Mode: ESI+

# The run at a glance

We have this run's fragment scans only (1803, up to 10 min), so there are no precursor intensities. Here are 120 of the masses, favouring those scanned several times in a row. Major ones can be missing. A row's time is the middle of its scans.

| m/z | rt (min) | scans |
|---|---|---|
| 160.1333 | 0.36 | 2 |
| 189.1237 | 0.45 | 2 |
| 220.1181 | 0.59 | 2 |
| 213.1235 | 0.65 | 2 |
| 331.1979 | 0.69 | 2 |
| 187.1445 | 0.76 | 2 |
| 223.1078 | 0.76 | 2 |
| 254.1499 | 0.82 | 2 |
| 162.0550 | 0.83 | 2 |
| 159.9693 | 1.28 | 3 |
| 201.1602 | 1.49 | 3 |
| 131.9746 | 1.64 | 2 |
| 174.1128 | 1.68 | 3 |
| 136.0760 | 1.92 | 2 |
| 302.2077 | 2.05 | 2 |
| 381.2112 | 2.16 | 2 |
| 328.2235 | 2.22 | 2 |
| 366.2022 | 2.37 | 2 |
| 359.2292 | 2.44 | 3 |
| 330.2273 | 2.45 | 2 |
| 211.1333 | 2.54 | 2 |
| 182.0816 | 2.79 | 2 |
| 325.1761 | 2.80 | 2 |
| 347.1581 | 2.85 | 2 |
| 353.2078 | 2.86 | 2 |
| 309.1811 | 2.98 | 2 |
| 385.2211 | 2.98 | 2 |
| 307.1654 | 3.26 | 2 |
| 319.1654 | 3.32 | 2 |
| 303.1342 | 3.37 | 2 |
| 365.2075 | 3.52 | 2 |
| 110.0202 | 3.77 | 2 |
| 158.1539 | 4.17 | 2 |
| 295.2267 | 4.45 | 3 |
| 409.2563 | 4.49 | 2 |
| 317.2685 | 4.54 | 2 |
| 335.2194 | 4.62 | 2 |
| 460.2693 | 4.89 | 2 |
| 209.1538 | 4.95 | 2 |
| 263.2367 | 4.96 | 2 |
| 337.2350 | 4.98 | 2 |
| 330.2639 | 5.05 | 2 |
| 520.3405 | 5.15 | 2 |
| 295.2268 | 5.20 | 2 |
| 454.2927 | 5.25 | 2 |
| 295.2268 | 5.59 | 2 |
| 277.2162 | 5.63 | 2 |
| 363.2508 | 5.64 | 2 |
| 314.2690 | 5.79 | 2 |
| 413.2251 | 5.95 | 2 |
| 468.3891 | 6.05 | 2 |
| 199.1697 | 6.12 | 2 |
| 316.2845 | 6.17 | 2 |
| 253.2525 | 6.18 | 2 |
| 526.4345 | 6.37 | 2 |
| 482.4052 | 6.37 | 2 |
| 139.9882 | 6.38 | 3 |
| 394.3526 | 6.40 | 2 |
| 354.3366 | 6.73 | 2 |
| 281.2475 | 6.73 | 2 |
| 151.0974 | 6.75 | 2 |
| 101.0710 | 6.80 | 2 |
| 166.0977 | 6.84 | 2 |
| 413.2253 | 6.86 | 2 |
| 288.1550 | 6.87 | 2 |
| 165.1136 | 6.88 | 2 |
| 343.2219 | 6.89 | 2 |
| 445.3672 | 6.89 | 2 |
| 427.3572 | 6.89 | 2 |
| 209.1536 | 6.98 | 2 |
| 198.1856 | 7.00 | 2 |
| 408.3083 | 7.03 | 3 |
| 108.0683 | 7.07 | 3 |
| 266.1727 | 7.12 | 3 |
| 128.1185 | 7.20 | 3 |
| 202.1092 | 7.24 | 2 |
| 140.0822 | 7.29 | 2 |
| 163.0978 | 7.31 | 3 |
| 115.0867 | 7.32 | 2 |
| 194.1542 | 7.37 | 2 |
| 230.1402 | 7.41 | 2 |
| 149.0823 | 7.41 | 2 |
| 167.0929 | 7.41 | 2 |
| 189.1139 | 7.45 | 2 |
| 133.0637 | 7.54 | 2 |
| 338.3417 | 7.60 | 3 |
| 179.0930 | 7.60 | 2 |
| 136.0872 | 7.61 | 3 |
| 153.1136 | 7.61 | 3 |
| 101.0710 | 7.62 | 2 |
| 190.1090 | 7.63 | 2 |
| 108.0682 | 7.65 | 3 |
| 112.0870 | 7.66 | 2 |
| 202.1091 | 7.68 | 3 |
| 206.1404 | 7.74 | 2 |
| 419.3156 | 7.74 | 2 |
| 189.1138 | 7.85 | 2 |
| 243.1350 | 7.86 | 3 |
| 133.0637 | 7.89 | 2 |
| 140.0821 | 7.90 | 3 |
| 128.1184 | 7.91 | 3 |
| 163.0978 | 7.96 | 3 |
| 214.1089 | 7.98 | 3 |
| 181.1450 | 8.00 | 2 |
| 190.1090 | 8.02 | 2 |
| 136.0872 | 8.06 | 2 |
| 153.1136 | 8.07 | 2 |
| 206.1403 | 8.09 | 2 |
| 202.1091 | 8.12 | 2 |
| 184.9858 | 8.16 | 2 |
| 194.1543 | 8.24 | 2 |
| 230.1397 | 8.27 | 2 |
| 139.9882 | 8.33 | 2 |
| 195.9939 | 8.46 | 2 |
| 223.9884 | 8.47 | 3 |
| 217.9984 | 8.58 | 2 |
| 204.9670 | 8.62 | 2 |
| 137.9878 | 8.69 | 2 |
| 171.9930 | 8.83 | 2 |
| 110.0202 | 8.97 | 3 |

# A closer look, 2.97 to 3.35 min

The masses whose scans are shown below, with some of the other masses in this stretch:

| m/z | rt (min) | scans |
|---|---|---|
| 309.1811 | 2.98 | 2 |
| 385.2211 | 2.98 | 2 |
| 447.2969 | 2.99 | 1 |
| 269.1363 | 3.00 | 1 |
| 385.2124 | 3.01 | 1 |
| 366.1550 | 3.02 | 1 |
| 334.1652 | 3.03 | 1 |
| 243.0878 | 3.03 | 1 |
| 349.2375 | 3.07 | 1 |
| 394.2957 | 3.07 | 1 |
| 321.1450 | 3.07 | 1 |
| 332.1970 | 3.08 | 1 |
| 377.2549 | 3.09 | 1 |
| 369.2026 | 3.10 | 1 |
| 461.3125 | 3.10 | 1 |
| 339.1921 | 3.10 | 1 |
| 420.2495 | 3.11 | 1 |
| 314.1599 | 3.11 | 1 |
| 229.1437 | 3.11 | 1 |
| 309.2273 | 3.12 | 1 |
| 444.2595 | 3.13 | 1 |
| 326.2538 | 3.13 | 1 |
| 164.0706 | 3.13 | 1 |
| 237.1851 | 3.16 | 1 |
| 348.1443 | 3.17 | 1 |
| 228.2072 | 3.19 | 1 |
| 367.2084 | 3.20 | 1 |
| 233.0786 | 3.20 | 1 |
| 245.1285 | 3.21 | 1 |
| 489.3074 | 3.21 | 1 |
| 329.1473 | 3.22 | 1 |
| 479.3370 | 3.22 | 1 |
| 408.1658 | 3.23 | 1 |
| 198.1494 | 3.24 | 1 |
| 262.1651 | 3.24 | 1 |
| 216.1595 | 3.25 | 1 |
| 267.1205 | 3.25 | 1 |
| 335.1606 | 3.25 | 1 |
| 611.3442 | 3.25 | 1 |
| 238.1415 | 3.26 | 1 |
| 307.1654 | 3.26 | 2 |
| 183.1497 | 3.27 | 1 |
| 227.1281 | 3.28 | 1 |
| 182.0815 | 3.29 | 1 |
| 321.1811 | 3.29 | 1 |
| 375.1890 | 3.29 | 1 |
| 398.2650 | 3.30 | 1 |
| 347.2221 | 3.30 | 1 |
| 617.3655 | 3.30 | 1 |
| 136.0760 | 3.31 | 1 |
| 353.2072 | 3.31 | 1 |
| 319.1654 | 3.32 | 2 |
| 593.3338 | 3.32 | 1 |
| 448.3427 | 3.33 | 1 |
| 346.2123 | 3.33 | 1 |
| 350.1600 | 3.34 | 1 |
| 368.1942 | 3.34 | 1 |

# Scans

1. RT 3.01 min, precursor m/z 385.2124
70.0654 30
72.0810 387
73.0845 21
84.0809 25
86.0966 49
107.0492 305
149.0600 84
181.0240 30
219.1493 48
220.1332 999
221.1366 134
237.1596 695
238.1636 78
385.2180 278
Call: The ion is C22H29N2O4+. (p = 0.98).
Assigned peaks:
- 72.0810 C4H10N+
- 86.0966 C5H12N+
- 107.0492 C7H7O+
- 149.0600 C9H9O2+
- 219.1493 C13H19N2O+
- 220.1332 C13H18NO2+
- 237.1596 C13H21N2O2+

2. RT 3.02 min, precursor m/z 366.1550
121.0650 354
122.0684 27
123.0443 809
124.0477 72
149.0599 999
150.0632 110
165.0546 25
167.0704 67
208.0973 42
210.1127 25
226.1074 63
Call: Ion C18H24NO7+, likely [M+NH4]+ of C18H20O7; structure open. (p = 0.93).
Assigned peaks:
- 121.0650 C8H9O+
- 123.0443 C7H7O2+
- 149.0599 C9H9O2+
- 167.0704 C9H11O3+
- 208.0973 C11H14NO3+
- 226.1074 C11H16NO4+

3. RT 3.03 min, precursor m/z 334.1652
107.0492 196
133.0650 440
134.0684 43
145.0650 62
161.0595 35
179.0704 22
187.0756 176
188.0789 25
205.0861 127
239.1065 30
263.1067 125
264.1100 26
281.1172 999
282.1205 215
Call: Ion C18H24NO5+, likely [M+NH4]+ of C18H20O5; structure open. (p = 0.97).
Assigned peaks:
- 107.0492 C7H7O+
- 133.0650 C9H9O+
- 145.0650 C10H9O+
- 187.0756 C12H11O2+
- 205.0861 C12H13O3+
- 263.1067 C18H15O2+
- 281.1172 C18H17O3+

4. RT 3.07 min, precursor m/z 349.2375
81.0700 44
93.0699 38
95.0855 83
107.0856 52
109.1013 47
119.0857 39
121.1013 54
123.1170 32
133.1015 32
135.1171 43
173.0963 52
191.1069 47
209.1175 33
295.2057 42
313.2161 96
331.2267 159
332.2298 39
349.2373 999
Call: The ion is C21H33O4+. (p = 1.00).
Assigned peaks:
- 81.0700 C6H9+
- 93.0699 C7H9+
- 95.0855 C7H11+
- 107.0856 C8H11+
- 109.1013 C8H13+
- 119.0857 C9H11+
- 121.1013 C9H13+
- 123.1170 C9H15+
- 133.1015 C10H13+
- 135.1171 C10H15+
- 173.0963 C12H13O+
- 191.1069 C12H15O2+
- 209.1175 C12H17O3+
- 295.2057 C21H27O+
- 313.2161 C21H29O2+
- 331.2267 C21H31O3+
- 349.2373 C21H33O4+ precursor

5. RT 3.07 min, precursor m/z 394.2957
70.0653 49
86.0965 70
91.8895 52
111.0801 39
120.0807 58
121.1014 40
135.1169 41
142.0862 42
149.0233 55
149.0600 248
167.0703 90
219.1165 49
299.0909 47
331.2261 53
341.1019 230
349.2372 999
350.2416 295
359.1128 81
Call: Ion formula probably C23H40NO4+. (p = 0.54).
Assigned peaks:
- 70.0653 C4H8N+
- 86.0965 C5H12N+
- 120.0807 C8H10N+
- 135.1169 C10H15+
- 142.0862 C7H12NO2+
- 149.0233 C8H5O3+
- 149.0600 C9H9O2+
- 167.0703 C9H11O3+
- 349.2372 C21H33O4+

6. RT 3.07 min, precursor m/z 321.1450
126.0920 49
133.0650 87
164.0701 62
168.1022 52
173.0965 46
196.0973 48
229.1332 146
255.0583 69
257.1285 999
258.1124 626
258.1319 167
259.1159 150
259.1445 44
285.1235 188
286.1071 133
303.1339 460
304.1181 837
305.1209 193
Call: The ion is C16H21N2O5+. (p = 1.00).
Assigned peaks:
- 126.0920 C7H12NO+
- 133.0650 C9H9O+
- 164.0701 C9H10NO2+
- 168.1022 C9H14NO2+
- 173.0965 C12H13O+
- 196.0973 C10H14NO3+
- 229.1332 C14H17N2O+
- 257.1285 C15H17N2O2+
- 258.1124 C15H16NO3+
- 259.1445 C15H19N2O2+
- 285.1235 C16H17N2O3+
- 286.1071 C16H16NO4+
- 303.1339 C16H19N2O4+
- 304.1181 C16H18NO5+

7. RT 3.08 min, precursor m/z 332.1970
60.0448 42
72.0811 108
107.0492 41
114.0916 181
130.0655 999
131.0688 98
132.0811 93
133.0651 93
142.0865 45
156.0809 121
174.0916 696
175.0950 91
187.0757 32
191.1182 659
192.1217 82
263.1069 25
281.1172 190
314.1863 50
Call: Ion C18H26N3O3+, likely [M+H]+ of C18H25N3O3; structure open. (p = 0.99).
Assigned peaks:
- 60.0448 C2H6NO+
- 72.0811 C4H10N+
- 107.0492 C7H7O+
- 114.0916 C6H12NO+
- 130.0655 C9H8N+
- 132.0811 C9H10N+
- 133.0651 C9H9O+
- 142.0865 C7H12NO2+
- 156.0809 C11H10N+
- 174.0916 C11H12NO+
- 191.1182 C11H15N2O+
- 314.1863 C18H24N3O2+
Candidates for C18H25N3O3 [M+H]+, with the chance of each:
- CC(=O)NC(C(=O)NC(CO)Cc1c[nH]c2ccccc12)C(C)C (in silico) (0.19)
- something else (0.81)

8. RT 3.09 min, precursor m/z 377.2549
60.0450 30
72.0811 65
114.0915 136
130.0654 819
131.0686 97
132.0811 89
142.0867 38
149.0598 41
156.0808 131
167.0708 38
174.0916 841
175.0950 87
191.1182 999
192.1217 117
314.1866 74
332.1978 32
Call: Tentative formulas, best first: C20H33N4O3+, score 0.53. The first would be C20H32N4O3 as [M+H]+. Under C20H33N4O3+: peaks explained: 314.1866 C18H24N3O2+, 191.1182 C11H15N2O+, 174.0916 C11H12NO+, 156.0808 C11H10N+, 149.0598 C9H9O2+, 132.0811 C9H10N+, 130.0654 C9H8N+, 114.0915 C6H12NO+, 72.0811 C4H10N+.

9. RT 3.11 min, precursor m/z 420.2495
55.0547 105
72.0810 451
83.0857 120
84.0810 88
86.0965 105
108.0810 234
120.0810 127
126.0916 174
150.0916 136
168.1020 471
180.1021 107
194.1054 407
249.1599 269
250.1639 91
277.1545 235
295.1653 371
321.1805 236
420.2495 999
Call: The ion is C22H34N3O5+. (p = 0.98).
Assigned peaks:
- 55.0547 C4H7+
- 72.0810 C4H10N+
- 83.0857 C6H11+
- 84.0810 C5H10N+
- 86.0965 C5H12N+
- 108.0810 C7H10N+
- 120.0810 C8H10N+
- 126.0916 C7H12NO+
- 150.0916 C9H12NO+
- 168.1020 C9H14NO2+
- 180.1021 C10H14NO2+
- 194.1054 C10H14N2O2+•
- 249.1599 C14H21N2O2+
- 277.1545 C15H21N2O3+
- 295.1653 C15H23N2O4+
- 321.1805 C17H25N2O4+
- 420.2495 C22H34N3O5+ precursor

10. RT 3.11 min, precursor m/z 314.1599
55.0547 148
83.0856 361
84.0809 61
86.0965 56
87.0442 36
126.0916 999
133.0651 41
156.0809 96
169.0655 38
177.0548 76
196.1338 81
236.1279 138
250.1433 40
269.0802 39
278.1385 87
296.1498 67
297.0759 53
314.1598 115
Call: The ion is C15H24NO6+. (p = 0.97).
Assigned peaks:
- 55.0547 C4H7+
- 83.0856 C6H11+
- 84.0809 C5H10N+
- 86.0965 C5H12N+
- 126.0916 C7H12NO+
- 133.0651 C9H9O+
- 156.0809 C11H10N+
- 196.1338 C11H18NO2+
- 236.1279 C13H18NO3+
- 250.1433 C14H20NO3+
- 278.1385 C15H20NO4+
- 296.1498 C15H22NO5+
- 314.1598 C15H24NO6+ precursor

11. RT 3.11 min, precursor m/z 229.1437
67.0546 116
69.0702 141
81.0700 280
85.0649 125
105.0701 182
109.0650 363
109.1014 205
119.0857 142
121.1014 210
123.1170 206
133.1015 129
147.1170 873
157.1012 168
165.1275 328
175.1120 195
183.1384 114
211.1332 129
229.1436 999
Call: Ion C12H21O4+, likely [M+H]+ of C12H20O4; structure open. (p = 0.94).
Assigned peaks:
- 67.0546 C5H7+
- 69.0702 C5H9+
- 81.0700 C6H9+
- 85.0649 C5H9O+
- 105.0701 C8H9+
- 109.0650 C7H9O+
- 109.1014 C8H13+
- 119.0857 C9H11+
- 121.1014 C9H13+
- 123.1170 C9H15+
- 133.1015 C10H13+
- 147.1170 C11H15+
- 157.1012 C12H13+
- 165.1275 C11H17O+
- 175.1120 C12H15O+
- 183.1384 C11H19O2+
- 211.1332 C12H19O3+
- 229.1436 C12H21O4+ precursor

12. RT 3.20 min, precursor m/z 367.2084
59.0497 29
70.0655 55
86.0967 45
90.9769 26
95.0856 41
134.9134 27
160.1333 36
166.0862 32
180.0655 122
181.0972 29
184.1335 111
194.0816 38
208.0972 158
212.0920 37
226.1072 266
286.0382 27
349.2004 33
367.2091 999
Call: Small ions: 160.1333 C8H18NO2+, 95.0856 C7H11+, 86.0967 C5H12N+, 70.0655 C4H8N+, 59.0497 C3H7O+. Commonly read as 86.0967 (leucine or isoleucine immonium), 70.0655 (proline immonium), though other structures fit.

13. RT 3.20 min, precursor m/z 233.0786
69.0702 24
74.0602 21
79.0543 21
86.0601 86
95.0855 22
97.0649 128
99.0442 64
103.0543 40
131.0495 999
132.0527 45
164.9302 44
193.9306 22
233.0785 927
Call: Ion formula probably C11H14NaO4+. This scan alone may not settle the call. (p = 0.72).
Assigned peaks:
- 97.0649 C6H9O+
- 99.0442 C5H7O2+
- 103.0543 C8H7+
- 131.0495 C9H7O+
- 233.0785 C11H14NaO4+ precursor

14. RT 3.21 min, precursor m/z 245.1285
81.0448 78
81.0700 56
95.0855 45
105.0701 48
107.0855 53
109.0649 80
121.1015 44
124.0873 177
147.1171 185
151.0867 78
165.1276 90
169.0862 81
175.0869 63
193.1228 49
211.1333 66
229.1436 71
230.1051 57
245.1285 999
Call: Ion formula probably C14H17N2O2+. (p = 0.84).
Assigned peaks:
- 81.0448 C4H5N2+
- 81.0700 C6H9+
- 95.0855 C7H11+
- 105.0701 C8H9+
- 107.0855 C8H11+
- 109.0649 C7H9O+
- 121.1015 C9H13+
- 147.1171 C11H15+
- 151.0867 C8H11N2O+
- 175.0869 C10H11N2O+
- 230.1051 C13H14N2O2+•
- 245.1285 C14H17N2O2+ precursor

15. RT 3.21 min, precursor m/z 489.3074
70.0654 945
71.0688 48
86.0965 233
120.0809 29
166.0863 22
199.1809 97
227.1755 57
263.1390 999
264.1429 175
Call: The ion is C26H41N4O5+. (p = 0.99).
Assigned peaks:
- 70.0654 C4H8N+
- 86.0965 C5H12N+
- 199.1809 C11H23N2O+
- 227.1755 C12H23N2O2+
- 263.1390 C14H19N2O3+

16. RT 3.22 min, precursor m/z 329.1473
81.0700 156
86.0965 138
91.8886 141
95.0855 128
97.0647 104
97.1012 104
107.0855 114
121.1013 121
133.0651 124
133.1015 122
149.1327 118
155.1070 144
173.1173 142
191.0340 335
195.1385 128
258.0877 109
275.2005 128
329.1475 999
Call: The ion is C16H22N2NaO4+. This ion alone may not settle the call. (p = 0.94).
Assigned peaks:
- 81.0700 C6H9+
- 86.0965 C5H12N+
- 95.0855 C7H11+
- 97.0647 C6H9O+
- 97.1012 C7H13+
- 107.0855 C8H11+
- 121.1013 C9H13+
- 133.0651 C9H9O+
- 133.1015 C10H13+
- 149.1327 C11H17+
- 155.1070 C9H15O2+
- 173.1173 C9H17O3+
- 191.0340 C10H7O4+
- 195.1385 C12H19O2+
- 329.1475 C16H22N2NaO4+ precursor

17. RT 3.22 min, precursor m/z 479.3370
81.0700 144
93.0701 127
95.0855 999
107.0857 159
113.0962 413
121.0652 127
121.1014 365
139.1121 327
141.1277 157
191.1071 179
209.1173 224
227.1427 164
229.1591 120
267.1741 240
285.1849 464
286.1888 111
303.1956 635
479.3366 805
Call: Ion C28H47O6+, likely [M+H]+ of C28H46O6; structure open. (p = 0.80).
Assigned peaks:
- 81.0700 C6H9+
- 93.0701 C7H9+
- 95.0855 C7H11+
- 107.0857 C8H11+
- 113.0962 C7H13O+
- 121.0652 C8H9O+
- 121.1014 C9H13+
- 139.1121 C9H15O+
- 141.1277 C9H17O+
- 191.1071 C12H15O2+
- 209.1173 C12H17O3+
- 227.1427 C16H19O+
- 229.1591 C16H21O+
- 303.1956 C19H27O3+
- 479.3366 C28H47O6+ precursor
Candidates for C28H46O6 [M+H]+, with the chance of each:
- CC(C)(O)CCCC(O)C(C)(O)C1CCC2C3=CC(=O)C4CC(O)C(O)CC4(C)C3CCC21C (in silico) (0.07)
- CC(C)C(C)CC(O)C(C)(O)C1CCC2(O)C3=CC(=O)C4CC(O)C(O)CC4(C)C3CCC12C (0.04)
- CC(C)(C)CCC(O)C(C)(O)C1CCC2(O)C3=CC(=O)C4CC(O)C(O)CC4(C)C3CCC12C (0.03)
- something else (0.86)

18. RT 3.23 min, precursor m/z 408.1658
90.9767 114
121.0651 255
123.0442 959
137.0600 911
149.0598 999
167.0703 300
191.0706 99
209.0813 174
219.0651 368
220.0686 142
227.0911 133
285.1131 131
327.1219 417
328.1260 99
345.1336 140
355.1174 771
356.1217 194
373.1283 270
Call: Ion C20H26NO8+, likely [M+NH4]+ of C20H22O8; structure open. (p = 0.97).
Assigned peaks:
- 121.0651 C8H9O+
- 123.0442 C7H7O2+
- 137.0600 C8H9O2+
- 149.0598 C9H9O2+
- 167.0703 C9H11O3+
- 191.0706 C11H11O3+
- 209.0813 C11H13O4+
- 219.0651 C12H11O4+
- 227.0911 C11H15O5+
- 285.1131 C17H17O4+
- 345.1336 C19H21O6+
- 355.1174 C20H19O6+
- 373.1283 C20H21O7+

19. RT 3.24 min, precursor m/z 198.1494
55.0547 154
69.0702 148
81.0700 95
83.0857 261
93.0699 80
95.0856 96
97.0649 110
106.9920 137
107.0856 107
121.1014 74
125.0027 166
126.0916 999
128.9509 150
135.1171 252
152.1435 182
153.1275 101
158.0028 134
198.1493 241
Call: Ion formula probably C11H20NO2+. (p = 0.66).
Assigned peaks:
- 55.0547 C4H7+
- 69.0702 C5H9+
- 81.0700 C6H9+
- 83.0857 C6H11+
- 93.0699 C7H9+
- 95.0856 C7H11+
- 97.0649 C6H9O+
- 107.0856 C8H11+
- 121.1014 C9H13+
- 126.0916 C7H12NO+
- 135.1171 C10H15+
- 152.1435 C10H18N+
- 153.1275 C10H17O+
- 198.1493 C11H20NO2+ precursor

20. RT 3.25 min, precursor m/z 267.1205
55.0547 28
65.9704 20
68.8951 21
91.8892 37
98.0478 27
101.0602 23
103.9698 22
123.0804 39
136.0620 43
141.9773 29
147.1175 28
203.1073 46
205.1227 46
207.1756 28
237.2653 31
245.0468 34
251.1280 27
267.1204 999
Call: The ion is C12H20NaO5+. This ion alone may not settle the call.

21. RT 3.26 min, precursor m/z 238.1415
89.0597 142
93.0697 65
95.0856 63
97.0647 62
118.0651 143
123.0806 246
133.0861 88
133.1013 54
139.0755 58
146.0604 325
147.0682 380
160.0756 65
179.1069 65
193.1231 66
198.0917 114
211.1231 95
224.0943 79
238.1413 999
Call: The ion is C11H21NNaO3+. This ion alone may not settle the call.

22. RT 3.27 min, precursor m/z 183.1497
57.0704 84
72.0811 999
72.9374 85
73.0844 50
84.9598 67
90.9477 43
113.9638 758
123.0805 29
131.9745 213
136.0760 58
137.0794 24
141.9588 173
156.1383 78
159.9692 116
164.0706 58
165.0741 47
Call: Ion C10H19N2O+, likely [M+H]+ of C10H18N2O; structure open. Some main peaks are unassigned, so the spectrum may be mixed.

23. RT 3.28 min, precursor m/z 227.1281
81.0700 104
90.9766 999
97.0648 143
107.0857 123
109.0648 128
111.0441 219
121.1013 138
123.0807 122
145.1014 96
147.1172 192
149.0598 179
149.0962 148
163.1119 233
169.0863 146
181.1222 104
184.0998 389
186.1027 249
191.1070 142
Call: The ion is C12H19O4+. Possibly formed in the source. (p = 0.94).
Assigned peaks:
- 81.0700 C6H9+
- 97.0648 C6H9O+
- 107.0857 C8H11+
- 109.0648 C7H9O+
- 111.0441 C6H7O2+
- 121.1013 C9H13+
- 123.0807 C8H11O+
- 145.1014 C11H13+
- 147.1172 C11H15+
- 149.0598 C9H9O2+
- 149.0962 C10H13O+
- 163.1119 C11H15O+
- 169.0863 C9H13O3+
- 181.1222 C11H17O2+
- 191.1070 C12H15O2+

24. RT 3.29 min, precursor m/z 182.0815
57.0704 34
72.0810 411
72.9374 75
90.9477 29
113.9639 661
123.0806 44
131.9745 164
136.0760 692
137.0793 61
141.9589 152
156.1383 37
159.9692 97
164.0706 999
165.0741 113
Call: Ion formula probably C9H12NO3+. (p = 0.68).
Assigned peaks:
- 123.0806 C8H11O+
- 136.0760 C8H10NO+
- 164.0706 C9H10NO2+

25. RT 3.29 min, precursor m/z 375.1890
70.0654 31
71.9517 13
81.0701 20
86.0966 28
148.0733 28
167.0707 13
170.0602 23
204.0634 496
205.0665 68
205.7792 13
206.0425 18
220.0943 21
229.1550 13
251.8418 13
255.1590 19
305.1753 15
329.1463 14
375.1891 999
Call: Ion formula probably C18H28N2NaO5+. (p = 0.52).
Assigned peaks:
- 70.0654 C4H8N+
- 81.0701 C6H9+
- 86.0966 C5H12N+
- 148.0733 C7H11NNaO+
- 170.0602 C11H8NO+
- 204.0634 C9H11NNaO3+
- 220.0943 C10H15NNaO3+
- 375.1891 C18H28N2NaO5+ precursor

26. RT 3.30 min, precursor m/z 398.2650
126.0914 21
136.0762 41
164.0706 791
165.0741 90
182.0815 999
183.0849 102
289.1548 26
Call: Tentative formulas, best first: C20H36N3O5+, score 0.90. The first would be C20H35N3O5 as [M+H]+. Under C20H36N3O5+: fragment formulas: 182.0815 C9H12NO3+, 164.0706 C9H10NO2+, 136.0762 C8H10NO+.

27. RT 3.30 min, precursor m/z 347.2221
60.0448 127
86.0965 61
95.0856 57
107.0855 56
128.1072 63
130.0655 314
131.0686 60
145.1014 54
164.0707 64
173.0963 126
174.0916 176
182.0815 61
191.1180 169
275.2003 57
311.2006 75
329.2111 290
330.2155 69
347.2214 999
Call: Mass differences fit H2O to 329.2111, 2 H2O to 311.2006. Small ions: 145.1014 C11H13+, 130.0655 C9H8N+, 128.1072 C7H14NO+, 107.0855 C8H11+, 95.0856 C7H11+, 86.0965 C5H12N+, 60.0448 C2H6NO+. Commonly read as 130.0655 (indole methylene), 86.0965 (leucine or isoleucine immonium), though other structures fit.

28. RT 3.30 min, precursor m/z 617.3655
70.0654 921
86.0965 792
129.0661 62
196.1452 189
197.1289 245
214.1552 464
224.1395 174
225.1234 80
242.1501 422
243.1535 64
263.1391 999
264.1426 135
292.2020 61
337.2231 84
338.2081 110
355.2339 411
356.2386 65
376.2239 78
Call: Ion C31H49N6O7+, likely [M+H]+ of C31H48N6O7; structure open. (p = 0.93).
Assigned peaks:
- 70.0654 C4H8N+
- 86.0965 C5H12N+
- 129.0661 C5H9N2O2+
- 196.1452 C10H18N3O+
- 197.1289 C10H17N2O2+
- 214.1552 C10H20N3O2+
- 224.1395 C11H18N3O2+
- 225.1234 C11H17N2O3+
- 242.1501 C11H20N3O3+
- 263.1391 C14H19N2O3+
- 292.2020 C16H26N3O2+
- 338.2081 C17H28N3O4+
- 355.2339 C17H31N4O4+
- 376.2239 C20H30N3O4+

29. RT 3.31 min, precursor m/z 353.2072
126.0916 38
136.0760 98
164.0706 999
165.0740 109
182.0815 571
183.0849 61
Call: Ion formula probably C18H29N2O5+. (p = 0.71).
Assigned peaks:
- 136.0760 C8H10NO+
- 164.0706 C9H10NO2+
- 182.0815 C9H12NO3+

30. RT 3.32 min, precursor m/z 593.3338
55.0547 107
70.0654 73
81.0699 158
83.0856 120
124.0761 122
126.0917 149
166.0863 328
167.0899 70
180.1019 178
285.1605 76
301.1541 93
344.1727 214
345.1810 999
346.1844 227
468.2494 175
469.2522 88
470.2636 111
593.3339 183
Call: Tentatively Urobilinogen, CCC1=C(C)C(Cc2[nH]c(Cc3[nH]c(CC4NC(=O)C(C)=C4CC)c(C)c3CCC(=O)O)c(CCC(=O)O)c2C)NC1=O (C33H44N4O6, [M+H]+). (p = 0.52).
Assigned peaks:
- 55.0547 C4H7+
- 70.0654 C4H8N+
- 81.0699 C6H9+
- 83.0856 C6H11+
- 124.0761 C7H10NO+
- 126.0917 C7H12NO+
- 166.0863 C9H12NO2+
- 180.1019 C10H14NO2+
- 285.1605 C17H21N2O2+
- 301.1541 C17H21N2O3+
- 344.1727 C19H24N2O4+•
- 345.1810 C19H25N2O4+
- 468.2494 C26H34N3O5+
- 593.3339 C33H45N4O6+ precursor
Candidates for C33H44N4O6 [M+H]+, with the chance of each:
- Urobilinogen, CCC1=C(C)C(Cc2[nH]c(Cc3[nH]c(CC4NC(=O)C(C)=C4CC)c(C)c3CCC(=O)O)c(CCC(=O)O)c2C)NC1=O (0.52)
- something else (0.48)

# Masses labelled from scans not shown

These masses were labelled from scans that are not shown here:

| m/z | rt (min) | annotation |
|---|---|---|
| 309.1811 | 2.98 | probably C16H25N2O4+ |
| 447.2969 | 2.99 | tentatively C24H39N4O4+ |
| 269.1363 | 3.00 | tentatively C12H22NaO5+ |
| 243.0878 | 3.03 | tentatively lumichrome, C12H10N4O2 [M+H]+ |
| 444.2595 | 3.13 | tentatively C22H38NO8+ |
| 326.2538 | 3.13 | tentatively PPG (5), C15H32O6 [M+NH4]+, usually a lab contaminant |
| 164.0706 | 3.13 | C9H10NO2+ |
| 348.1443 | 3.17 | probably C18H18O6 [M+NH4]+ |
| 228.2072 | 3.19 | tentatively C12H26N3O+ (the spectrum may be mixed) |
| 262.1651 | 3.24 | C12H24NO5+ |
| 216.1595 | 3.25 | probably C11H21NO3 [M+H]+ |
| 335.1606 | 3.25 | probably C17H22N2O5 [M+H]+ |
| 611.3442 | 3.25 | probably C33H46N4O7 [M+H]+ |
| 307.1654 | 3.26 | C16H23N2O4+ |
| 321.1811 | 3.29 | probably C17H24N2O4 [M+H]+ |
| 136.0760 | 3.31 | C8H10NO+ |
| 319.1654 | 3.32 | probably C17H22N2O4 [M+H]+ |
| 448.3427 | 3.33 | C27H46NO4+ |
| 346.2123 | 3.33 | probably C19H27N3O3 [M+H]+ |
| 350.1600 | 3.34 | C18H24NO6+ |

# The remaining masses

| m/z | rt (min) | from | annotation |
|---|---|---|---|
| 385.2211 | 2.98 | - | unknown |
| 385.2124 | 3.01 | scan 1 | C22H29N2O4+ |
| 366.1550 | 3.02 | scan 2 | probably C18H20O7 [M+NH4]+ |
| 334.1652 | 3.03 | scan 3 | probably C18H20O5 [M+NH4]+ |
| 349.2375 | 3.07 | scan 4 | C21H33O4+ |
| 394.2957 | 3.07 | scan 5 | tentatively C23H40NO4+ |
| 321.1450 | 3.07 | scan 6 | C16H21N2O5+ |
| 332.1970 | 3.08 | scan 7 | probably C18H25N3O3 [M+H]+ |
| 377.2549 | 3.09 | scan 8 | unknown |
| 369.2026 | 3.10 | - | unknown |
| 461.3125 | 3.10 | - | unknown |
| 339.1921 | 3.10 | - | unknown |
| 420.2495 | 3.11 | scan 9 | C22H34N3O5+ |
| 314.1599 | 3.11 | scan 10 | C15H24NO6+ |
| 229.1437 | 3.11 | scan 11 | probably C12H20O4 [M+H]+ |
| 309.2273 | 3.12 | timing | probably [M+H]+ of the molecule that gives 326.2538 (tentatively PPG (5)), usually a lab contaminant |
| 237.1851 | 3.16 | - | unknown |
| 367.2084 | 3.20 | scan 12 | unknown |
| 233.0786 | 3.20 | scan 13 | tentatively C11H14NaO4+ |
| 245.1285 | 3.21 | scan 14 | tentatively C14H17N2O2+ |
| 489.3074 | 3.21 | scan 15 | C26H41N4O5+ |
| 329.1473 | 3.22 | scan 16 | probably C16H22N2NaO4+ |
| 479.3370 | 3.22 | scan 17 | probably C28H46O6 [M+H]+ |
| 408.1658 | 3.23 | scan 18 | probably C20H22O8 [M+NH4]+ |
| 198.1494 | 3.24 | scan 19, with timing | probably [M+H-H2O]+ of the molecule that gives 216.1595 (C11H21NO3) |
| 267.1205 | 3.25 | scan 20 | probably C12H20NaO5+ |
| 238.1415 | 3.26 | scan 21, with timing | probably [M+Na]+ of the molecule that gives 216.1595 (C11H21NO3) |
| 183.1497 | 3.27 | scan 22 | probably C10H18N2O [M+H]+ (the spectrum may be mixed) |
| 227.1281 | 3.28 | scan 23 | C12H19O4+ |
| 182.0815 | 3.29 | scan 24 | tentatively C9H12NO3+ |
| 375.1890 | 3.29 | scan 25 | tentatively C18H28N2NaO5+ |
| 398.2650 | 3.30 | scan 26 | unknown |
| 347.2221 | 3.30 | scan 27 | unknown |
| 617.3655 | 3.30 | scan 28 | probably C31H48N6O7 [M+H]+ |
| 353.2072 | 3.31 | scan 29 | tentatively C18H29N2O5+ |
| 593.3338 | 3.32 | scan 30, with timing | tentatively Urobilinogen, C33H44N4O6 [M+H]+, though it may just be [M+H-H2O]+ of the molecule that gives 611.3442 (C33H46N4O7) |
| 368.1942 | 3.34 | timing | probably [M+Na]+ of the molecule that gives 346.2123 (C19H27N3O3) |

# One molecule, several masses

- At 3.13 min, 2 masses probably come from one molecule, tentatively PPG (5) (C15H32O6), usually a lab contaminant: 326.2538 [M+NH4]+ and 309.2273 [M+H]+.
- At 3.25 min, 3 masses probably come from one molecule, C11H21NO3: 216.1595 [M+H]+, 238.1415 [M+Na]+ and 198.1494 [M+H-H2O]+.
- At 3.33 min, 2 masses probably come from one molecule, C19H27N3O3: 346.2123 [M+H]+ and 368.1942 [M+Na]+.